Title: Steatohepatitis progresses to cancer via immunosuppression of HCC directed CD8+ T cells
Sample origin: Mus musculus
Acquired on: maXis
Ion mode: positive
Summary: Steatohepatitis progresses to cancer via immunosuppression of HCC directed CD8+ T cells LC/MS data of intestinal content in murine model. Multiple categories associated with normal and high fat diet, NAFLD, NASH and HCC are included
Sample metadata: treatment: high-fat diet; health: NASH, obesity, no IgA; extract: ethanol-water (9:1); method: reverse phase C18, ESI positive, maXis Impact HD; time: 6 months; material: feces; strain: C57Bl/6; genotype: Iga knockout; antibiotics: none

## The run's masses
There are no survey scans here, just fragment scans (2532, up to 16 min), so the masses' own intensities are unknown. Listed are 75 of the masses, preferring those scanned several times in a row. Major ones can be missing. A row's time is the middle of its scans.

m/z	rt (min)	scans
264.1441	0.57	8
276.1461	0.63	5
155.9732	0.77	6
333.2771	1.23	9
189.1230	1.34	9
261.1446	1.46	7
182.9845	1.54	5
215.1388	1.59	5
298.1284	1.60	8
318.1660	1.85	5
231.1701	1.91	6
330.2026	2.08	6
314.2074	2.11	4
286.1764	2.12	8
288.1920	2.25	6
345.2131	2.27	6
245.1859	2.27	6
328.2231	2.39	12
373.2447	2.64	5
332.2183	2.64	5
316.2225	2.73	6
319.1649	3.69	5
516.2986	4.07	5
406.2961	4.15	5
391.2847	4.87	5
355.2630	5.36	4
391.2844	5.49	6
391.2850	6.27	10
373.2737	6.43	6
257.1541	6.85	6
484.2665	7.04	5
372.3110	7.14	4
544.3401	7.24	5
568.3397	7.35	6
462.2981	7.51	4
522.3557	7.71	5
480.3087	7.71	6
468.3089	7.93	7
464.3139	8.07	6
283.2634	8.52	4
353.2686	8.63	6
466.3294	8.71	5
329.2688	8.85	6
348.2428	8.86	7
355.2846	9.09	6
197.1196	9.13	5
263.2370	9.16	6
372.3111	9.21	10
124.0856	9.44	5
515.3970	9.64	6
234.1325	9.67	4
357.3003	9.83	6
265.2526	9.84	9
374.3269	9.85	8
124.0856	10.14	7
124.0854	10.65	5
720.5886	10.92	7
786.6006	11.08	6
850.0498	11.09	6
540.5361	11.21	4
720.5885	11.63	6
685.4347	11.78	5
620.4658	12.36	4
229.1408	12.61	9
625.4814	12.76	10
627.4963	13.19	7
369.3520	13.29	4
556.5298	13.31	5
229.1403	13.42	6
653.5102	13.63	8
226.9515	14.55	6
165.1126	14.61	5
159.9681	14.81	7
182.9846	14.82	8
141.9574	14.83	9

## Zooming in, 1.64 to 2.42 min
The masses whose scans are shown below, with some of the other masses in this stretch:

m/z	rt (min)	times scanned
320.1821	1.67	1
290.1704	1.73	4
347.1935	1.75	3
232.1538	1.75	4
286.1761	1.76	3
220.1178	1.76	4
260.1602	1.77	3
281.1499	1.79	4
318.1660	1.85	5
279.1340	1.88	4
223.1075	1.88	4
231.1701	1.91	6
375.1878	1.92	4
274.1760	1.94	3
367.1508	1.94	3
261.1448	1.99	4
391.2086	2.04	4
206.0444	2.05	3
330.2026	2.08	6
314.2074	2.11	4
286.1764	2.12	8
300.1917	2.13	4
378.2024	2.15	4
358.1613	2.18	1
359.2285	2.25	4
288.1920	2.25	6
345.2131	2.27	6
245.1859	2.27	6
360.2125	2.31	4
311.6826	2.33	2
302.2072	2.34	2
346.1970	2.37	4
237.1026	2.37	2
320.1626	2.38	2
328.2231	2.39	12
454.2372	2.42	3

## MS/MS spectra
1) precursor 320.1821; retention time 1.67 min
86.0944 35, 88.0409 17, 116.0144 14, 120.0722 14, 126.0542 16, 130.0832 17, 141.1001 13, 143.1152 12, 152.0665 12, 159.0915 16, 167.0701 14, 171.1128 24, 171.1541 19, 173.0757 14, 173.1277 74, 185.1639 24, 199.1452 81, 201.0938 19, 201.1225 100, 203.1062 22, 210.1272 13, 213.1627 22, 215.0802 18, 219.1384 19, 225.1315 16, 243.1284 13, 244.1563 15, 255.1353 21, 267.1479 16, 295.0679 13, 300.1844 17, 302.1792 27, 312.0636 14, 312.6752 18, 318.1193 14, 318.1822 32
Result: The ion is C13H26N3O6+. This scan alone may not settle the call.

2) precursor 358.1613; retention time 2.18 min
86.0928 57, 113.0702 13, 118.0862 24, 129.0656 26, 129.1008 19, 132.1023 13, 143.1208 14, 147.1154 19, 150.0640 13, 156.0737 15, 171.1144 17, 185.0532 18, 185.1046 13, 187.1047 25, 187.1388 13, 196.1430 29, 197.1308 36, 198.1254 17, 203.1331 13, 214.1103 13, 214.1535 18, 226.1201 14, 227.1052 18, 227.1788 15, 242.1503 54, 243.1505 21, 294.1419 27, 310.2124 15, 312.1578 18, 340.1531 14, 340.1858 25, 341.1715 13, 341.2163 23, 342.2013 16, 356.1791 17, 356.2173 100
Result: Small ions: 147.1154 C11H15+, 129.0656 C5H9N2O2+, 118.0862 C5H12NO2+, 113.0702 C5H9N2O+.

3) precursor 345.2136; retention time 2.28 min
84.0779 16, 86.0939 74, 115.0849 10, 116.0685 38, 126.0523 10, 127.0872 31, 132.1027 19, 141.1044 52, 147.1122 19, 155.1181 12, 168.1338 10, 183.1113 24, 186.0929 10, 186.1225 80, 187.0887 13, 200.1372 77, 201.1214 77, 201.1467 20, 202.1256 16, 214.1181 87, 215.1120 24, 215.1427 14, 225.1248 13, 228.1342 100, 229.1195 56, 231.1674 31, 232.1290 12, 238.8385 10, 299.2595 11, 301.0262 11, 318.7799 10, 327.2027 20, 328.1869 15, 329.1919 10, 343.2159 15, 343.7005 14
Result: C15H29N4O5+; most likely C15H28N4O5 as [M+H]+. No structure assigned.
Peak formulas, by exact mass:
- 329.1919 = C15H27N3O5+•
- 328.1869 = C15H26N3O5+
- 327.2027 = C15H27N4O4+
- 232.1290 = C9H18N3O4+
- 229.1195 = C13H15N3O+•
- 228.1342 = C10H18N3O3+
- 225.1248 = C14H15N3+•
- 215.1120 = C8H15N4O3+
- 214.1181 = C9H16N3O3+
- 186.1225 = C8H16N3O2+
- 183.1113 = C9H15N2O2+
- 155.1181 = C8H15N2O+
- 147.1122 = C6H15N2O2+
- 126.0523 = C4H6N4O+•

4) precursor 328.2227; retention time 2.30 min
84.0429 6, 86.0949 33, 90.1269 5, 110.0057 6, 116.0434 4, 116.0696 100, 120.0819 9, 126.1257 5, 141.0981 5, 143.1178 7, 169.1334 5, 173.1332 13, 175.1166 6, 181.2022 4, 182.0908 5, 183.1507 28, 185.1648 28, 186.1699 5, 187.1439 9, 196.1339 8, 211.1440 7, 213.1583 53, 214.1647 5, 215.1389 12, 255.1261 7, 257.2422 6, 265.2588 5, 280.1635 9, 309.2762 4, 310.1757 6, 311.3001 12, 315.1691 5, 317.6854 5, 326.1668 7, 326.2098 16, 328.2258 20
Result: C16H30N3O4+; most likely C16H29N3O4 as [M+H]+. No structure assigned. Class: Carboxylic acids and derivatives.
Candidates for C16H29N3O4 [M+H]+, with the chance of each:
- Ile-Val-Pro, CCC(C)C(N)C(=O)NC(C(=O)N1CCCC1C(=O)O)C(C)C, p=0.15
- Val-Ile-Pro, CCC(C)C(NC(=O)C(N)C(C)C)C(=O)N1CCCC1C(=O)O, p=0.10
- Leu-Val-Pro, CC(C)CC(N)C(=O)NC(C(=O)N1CCCC1C(=O)O)C(C)C, p=0.09
- Val-Leu-Pro, CC(C)CC(NC(=O)C(N)C(C)C)C(=O)N1CCCC1C(=O)O, p=0.07
- none of these, p=0.59
Peak formulas, by exact mass:
- 280.1635 = C14H22N3O3+
- 215.1389 = C10H19N2O3+
- 213.1583 = C11H21N2O2+
- 211.1440 = C11H19N2O2+
- 187.1439 = C9H19N2O2+
- 185.1648 = C10H21N2O+
- 182.0908 = C8H12N3O2+
- 169.1334 = C9H17N2O+
- 143.1178 = C7H15N2O+
- 116.0696 = C5H10NO2+

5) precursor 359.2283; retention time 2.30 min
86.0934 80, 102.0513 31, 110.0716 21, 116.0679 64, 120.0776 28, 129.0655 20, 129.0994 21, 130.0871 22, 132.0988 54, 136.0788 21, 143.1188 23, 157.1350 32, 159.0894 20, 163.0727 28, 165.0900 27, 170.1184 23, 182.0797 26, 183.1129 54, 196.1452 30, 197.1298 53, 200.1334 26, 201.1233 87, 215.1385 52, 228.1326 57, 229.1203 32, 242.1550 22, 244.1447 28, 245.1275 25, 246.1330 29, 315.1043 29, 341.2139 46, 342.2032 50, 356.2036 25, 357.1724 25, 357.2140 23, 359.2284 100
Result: Ion formula probably C16H31N4O5+.

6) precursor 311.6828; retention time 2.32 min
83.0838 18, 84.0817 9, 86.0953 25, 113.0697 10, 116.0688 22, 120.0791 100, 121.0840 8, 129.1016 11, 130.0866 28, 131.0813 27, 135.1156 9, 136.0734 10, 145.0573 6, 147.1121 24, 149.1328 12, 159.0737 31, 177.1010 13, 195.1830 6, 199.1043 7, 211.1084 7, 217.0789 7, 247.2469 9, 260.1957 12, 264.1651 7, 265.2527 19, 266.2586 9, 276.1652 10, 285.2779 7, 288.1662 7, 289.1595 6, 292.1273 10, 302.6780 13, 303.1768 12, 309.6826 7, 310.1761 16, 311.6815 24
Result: Small ions: 86.0953 C5H12N+.

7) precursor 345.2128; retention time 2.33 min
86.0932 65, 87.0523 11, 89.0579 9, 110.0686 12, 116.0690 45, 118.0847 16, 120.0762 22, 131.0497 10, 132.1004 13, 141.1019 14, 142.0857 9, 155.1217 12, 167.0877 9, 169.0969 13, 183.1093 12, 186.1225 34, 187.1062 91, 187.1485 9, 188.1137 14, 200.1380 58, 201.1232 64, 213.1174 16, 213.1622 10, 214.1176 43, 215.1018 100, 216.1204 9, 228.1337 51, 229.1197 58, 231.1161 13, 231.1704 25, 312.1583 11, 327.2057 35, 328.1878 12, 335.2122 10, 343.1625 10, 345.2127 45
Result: C15H29N4O5+; most likely C15H28N4O5 as [M+H]+. No structure assigned.
Peak formulas, by exact mass:
- 345.2127 = precursor
- 231.1704 = C11H23N2O3+
- 229.1197 = C13H15N3O+•
- 228.1337 = C10H18N3O3+
- 215.1018 = C9H15N2O4+
- 214.1176 = C9H16N3O3+
- 213.1174 = C5H17N4O5+
- 201.1232 = C9H17N2O3+
- 200.1380 = C9H18N3O2+
- 187.1062 = C8H15N2O3+
- 186.1225 = C8H16N3O2+
- 169.0969 = C8H13N2O2+
- 142.0857 = C7H12NO2+
- 141.1019 = C7H13N2O+
- 132.1004 = C6H14NO2+
- 120.0762 = C3H10N3O2+

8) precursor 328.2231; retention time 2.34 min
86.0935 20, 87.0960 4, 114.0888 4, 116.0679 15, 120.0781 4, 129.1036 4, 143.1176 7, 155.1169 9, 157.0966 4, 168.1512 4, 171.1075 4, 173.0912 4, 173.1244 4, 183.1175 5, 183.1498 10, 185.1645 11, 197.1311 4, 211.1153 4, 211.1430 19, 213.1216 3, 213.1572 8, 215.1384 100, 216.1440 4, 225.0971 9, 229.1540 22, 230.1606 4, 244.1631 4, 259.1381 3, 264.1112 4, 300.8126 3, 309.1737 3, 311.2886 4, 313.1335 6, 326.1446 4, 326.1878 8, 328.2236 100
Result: Tentatively Ile-Pro-Val, CCC(C)C(N)C(=O)N1CCCC1C(=O)NC(C(=O)O)C(C)C or a related isomer (C16H29N3O4, [M+H]+).
Candidates for C16H29N3O4 [M+H]+, with the chance of each:
- Ile-Pro-Val, CCC(C)C(N)C(=O)N1CCCC1C(=O)NC(C(=O)O)C(C)C, p=0.14
- Leu-Pro-Val, CC(C)CC(N)C(=O)N1CCCC1C(=O)NC(C(=O)O)C(C)C, p=0.06
- Leu-Val-Pro, CC(C)CC(N)C(=O)NC(C(=O)N1CCCC1C(=O)O)C(C)C, p=0.03
- none of these, p=0.77
Peak formulas, by exact mass:
- 328.2236 = precursor
- 229.1540 = C11H21N2O3+
- 215.1384 = C10H19N2O3+
- 211.1430 = C11H19N2O2+
- 197.1311 = C15H17+
- 185.1645 = C10H21N2O+
- 173.0912 = C7H13N2O3+
- 155.1169 = C8H15N2O+
- 143.1176 = C7H15N2O+

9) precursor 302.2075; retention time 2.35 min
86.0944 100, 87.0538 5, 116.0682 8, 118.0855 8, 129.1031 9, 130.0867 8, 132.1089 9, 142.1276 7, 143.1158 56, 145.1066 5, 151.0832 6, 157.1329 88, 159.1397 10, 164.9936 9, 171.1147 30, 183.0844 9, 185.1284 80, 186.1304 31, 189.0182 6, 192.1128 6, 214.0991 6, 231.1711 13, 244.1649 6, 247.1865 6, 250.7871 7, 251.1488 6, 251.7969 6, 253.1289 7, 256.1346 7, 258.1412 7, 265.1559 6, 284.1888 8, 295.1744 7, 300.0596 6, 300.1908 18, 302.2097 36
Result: Ion formula probably C14H28N3O4+. This scan alone may not settle the call.

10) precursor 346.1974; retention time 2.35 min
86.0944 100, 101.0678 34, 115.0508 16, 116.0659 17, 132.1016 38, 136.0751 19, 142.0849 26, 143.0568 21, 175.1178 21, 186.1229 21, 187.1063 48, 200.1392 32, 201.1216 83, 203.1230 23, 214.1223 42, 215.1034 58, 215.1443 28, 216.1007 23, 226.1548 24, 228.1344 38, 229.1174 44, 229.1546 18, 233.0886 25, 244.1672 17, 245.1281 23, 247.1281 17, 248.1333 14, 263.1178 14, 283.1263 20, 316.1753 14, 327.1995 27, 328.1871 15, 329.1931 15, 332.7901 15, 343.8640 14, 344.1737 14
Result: Ion formula probably C15H28N3O6+.
Candidates for C15H27N3O6 [M+H]+, with the chance of each:
- Val-Asp-Ile, CCC(C)C(NC(=O)C(CC(=O)O)NC(=O)C(N)C(C)C)C(=O)O, p=0.14
- Leu-Asp-Val, CC(C)CC(N)C(=O)NC(CC(=O)O)C(=O)NC(C(=O)O)C(C)C, p=0.08
- Val-Asp-Leu, CC(C)CC(NC(=O)C(CC(=O)O)NC(=O)C(N)C(C)C)C(=O)O, p=0.07
- Ile-Asp-Val, CCC(C)C(N)C(=O)NC(CC(=O)O)C(=O)NC(C(=O)O)C(C)C, p=0.04
- none of these, p=0.67
Peak formulas, by exact mass:
- 329.1931 = C15H27N3O5+•
- 283.1263 = C13H19N2O5+
- 247.1281 = C10H19N2O5+
- 245.1281 = C14H17N2O2+
- 229.1546 = C11H21N2O3+
- 229.1174 = C10H17N2O4+
- 226.1548 = C11H20N3O2+
- 216.1007 = C13H14NO2+
- 215.1034 = C12H13N3O+•
- 214.1223 = C14H16NO+
- 201.1216 = C9H17N2O3+
- 200.1392 = C9H18N3O2+
- 187.1063 = C8H15N2O3+
- 186.1229 = C8H16N3O2+
- 142.0849 = C7H12NO2+
- 136.0751 = C8H10NO+
- 132.1016 = C6H14NO2+

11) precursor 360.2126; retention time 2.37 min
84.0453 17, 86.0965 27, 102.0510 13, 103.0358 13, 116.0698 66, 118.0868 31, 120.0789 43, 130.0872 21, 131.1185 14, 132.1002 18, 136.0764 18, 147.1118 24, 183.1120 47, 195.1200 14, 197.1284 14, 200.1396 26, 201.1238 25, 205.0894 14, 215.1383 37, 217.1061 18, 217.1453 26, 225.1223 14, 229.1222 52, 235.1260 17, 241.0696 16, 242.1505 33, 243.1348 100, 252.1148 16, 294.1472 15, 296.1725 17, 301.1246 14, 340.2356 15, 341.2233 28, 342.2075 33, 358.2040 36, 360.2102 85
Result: Ion formula probably C16H30N3O6+.
Candidates for C16H29N3O6 [M+H]+, with the chance of each:
- Leu-Glu-Val, CC(C)CC(N)C(=O)NC(CCC(=O)O)C(=O)NC(C(=O)O)C(C)C, p=0.09
- Ile-Glu-Val, CCC(C)C(N)C(=O)NC(CCC(=O)O)C(=O)NC(C(=O)O)C(C)C, p=0.08
- Val-Glu-Ile, CCC(C)C(NC(=O)C(CCC(=O)O)NC(=O)C(N)C(C)C)C(=O)O, p=0.04
- none of these, p=0.79
Peak formulas, by exact mass:
- 360.2102 = precursor
- 296.1725 = C15H24N2O4+•
- 243.1348 = C14H17N3O+•
- 229.1222 = C15H17O2+
- 225.1223 = C11H17N2O3+
- 217.1453 = C14H19NO+•
- 217.1061 = C10H17O5+
- 215.1383 = C10H19N2O3+
- 197.1284 = C10H17N2O2+
- 183.1120 = C9H15N2O2+
- 147.1118 = C6H15N2O2+
- 116.0698 = C5H10NO2+
- 86.0965 = C5H12N+

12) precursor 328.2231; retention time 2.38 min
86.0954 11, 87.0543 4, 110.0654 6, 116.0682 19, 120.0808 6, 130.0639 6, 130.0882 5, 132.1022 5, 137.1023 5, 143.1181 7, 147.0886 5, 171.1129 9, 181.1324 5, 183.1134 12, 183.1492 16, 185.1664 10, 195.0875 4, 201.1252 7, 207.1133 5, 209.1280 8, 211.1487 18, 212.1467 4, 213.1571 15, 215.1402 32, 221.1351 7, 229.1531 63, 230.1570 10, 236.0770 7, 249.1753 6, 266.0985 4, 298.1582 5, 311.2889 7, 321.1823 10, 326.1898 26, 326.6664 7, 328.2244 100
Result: Small ions: 120.0808 C8H10N+, 87.0543 C3H7N2O+, 86.0954 C5H12N+.

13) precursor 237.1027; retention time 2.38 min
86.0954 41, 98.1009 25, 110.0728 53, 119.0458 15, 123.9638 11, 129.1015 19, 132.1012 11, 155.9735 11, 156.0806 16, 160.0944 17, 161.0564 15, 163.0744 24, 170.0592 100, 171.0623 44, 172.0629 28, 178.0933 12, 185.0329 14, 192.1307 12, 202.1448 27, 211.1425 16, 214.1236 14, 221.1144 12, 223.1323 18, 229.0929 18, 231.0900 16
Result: Small ions: 156.0806 C11H10N+, 132.1012 C6H14NO2+, 86.0954 C5H12N+.

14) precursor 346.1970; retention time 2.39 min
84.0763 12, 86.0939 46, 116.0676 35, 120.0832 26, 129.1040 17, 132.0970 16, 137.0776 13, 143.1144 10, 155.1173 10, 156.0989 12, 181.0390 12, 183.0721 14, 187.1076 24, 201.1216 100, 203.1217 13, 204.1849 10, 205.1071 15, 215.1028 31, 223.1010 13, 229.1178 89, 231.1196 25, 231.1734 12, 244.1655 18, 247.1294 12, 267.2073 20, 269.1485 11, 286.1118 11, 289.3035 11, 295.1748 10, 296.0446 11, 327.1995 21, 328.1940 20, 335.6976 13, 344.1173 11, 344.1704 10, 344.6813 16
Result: Ion formula probably C15H28N3O6+.

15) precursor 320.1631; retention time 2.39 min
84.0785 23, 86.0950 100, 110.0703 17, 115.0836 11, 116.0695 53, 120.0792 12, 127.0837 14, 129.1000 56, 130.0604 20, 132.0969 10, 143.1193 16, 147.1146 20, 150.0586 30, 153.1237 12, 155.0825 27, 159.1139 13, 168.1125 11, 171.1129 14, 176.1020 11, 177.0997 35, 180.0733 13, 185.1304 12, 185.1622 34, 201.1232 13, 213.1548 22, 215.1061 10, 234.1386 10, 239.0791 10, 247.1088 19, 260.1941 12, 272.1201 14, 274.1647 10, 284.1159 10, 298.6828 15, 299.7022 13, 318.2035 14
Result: Ion formula probably C13H26N3O4S+.

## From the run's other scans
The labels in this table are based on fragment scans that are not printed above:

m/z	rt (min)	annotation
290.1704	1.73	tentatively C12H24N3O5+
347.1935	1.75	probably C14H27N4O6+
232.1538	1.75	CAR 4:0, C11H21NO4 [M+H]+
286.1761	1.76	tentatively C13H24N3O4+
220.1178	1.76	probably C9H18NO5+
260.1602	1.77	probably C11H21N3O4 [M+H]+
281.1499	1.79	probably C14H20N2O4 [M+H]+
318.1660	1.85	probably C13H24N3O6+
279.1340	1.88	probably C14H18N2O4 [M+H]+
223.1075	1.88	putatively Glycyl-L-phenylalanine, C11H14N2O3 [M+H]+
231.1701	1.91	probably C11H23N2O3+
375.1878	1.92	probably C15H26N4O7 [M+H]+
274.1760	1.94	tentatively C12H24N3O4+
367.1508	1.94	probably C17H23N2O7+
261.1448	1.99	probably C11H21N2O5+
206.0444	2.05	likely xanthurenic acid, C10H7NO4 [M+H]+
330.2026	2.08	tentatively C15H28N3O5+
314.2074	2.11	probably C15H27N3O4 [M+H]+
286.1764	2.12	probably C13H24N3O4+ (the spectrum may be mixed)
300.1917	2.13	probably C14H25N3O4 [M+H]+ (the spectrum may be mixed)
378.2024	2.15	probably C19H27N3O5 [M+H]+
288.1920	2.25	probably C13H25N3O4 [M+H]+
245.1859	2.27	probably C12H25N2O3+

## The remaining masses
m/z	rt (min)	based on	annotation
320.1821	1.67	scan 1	probably C13H26N3O6+
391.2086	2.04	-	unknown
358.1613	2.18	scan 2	unknown
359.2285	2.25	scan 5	tentatively C16H31N4O5+
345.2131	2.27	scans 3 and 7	probably C15H28N4O5 [M+H]+
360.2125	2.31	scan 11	tentatively C16H30N3O6+
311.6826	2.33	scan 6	unknown
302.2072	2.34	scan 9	tentatively C14H28N3O4+
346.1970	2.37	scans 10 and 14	tentatively C15H28N3O6+
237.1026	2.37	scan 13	unknown
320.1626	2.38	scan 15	tentatively C13H26N3O4S+
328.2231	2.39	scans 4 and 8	tentatively Ile-Pro-Val or an isomer, C16H29N3O4 [M+H]+
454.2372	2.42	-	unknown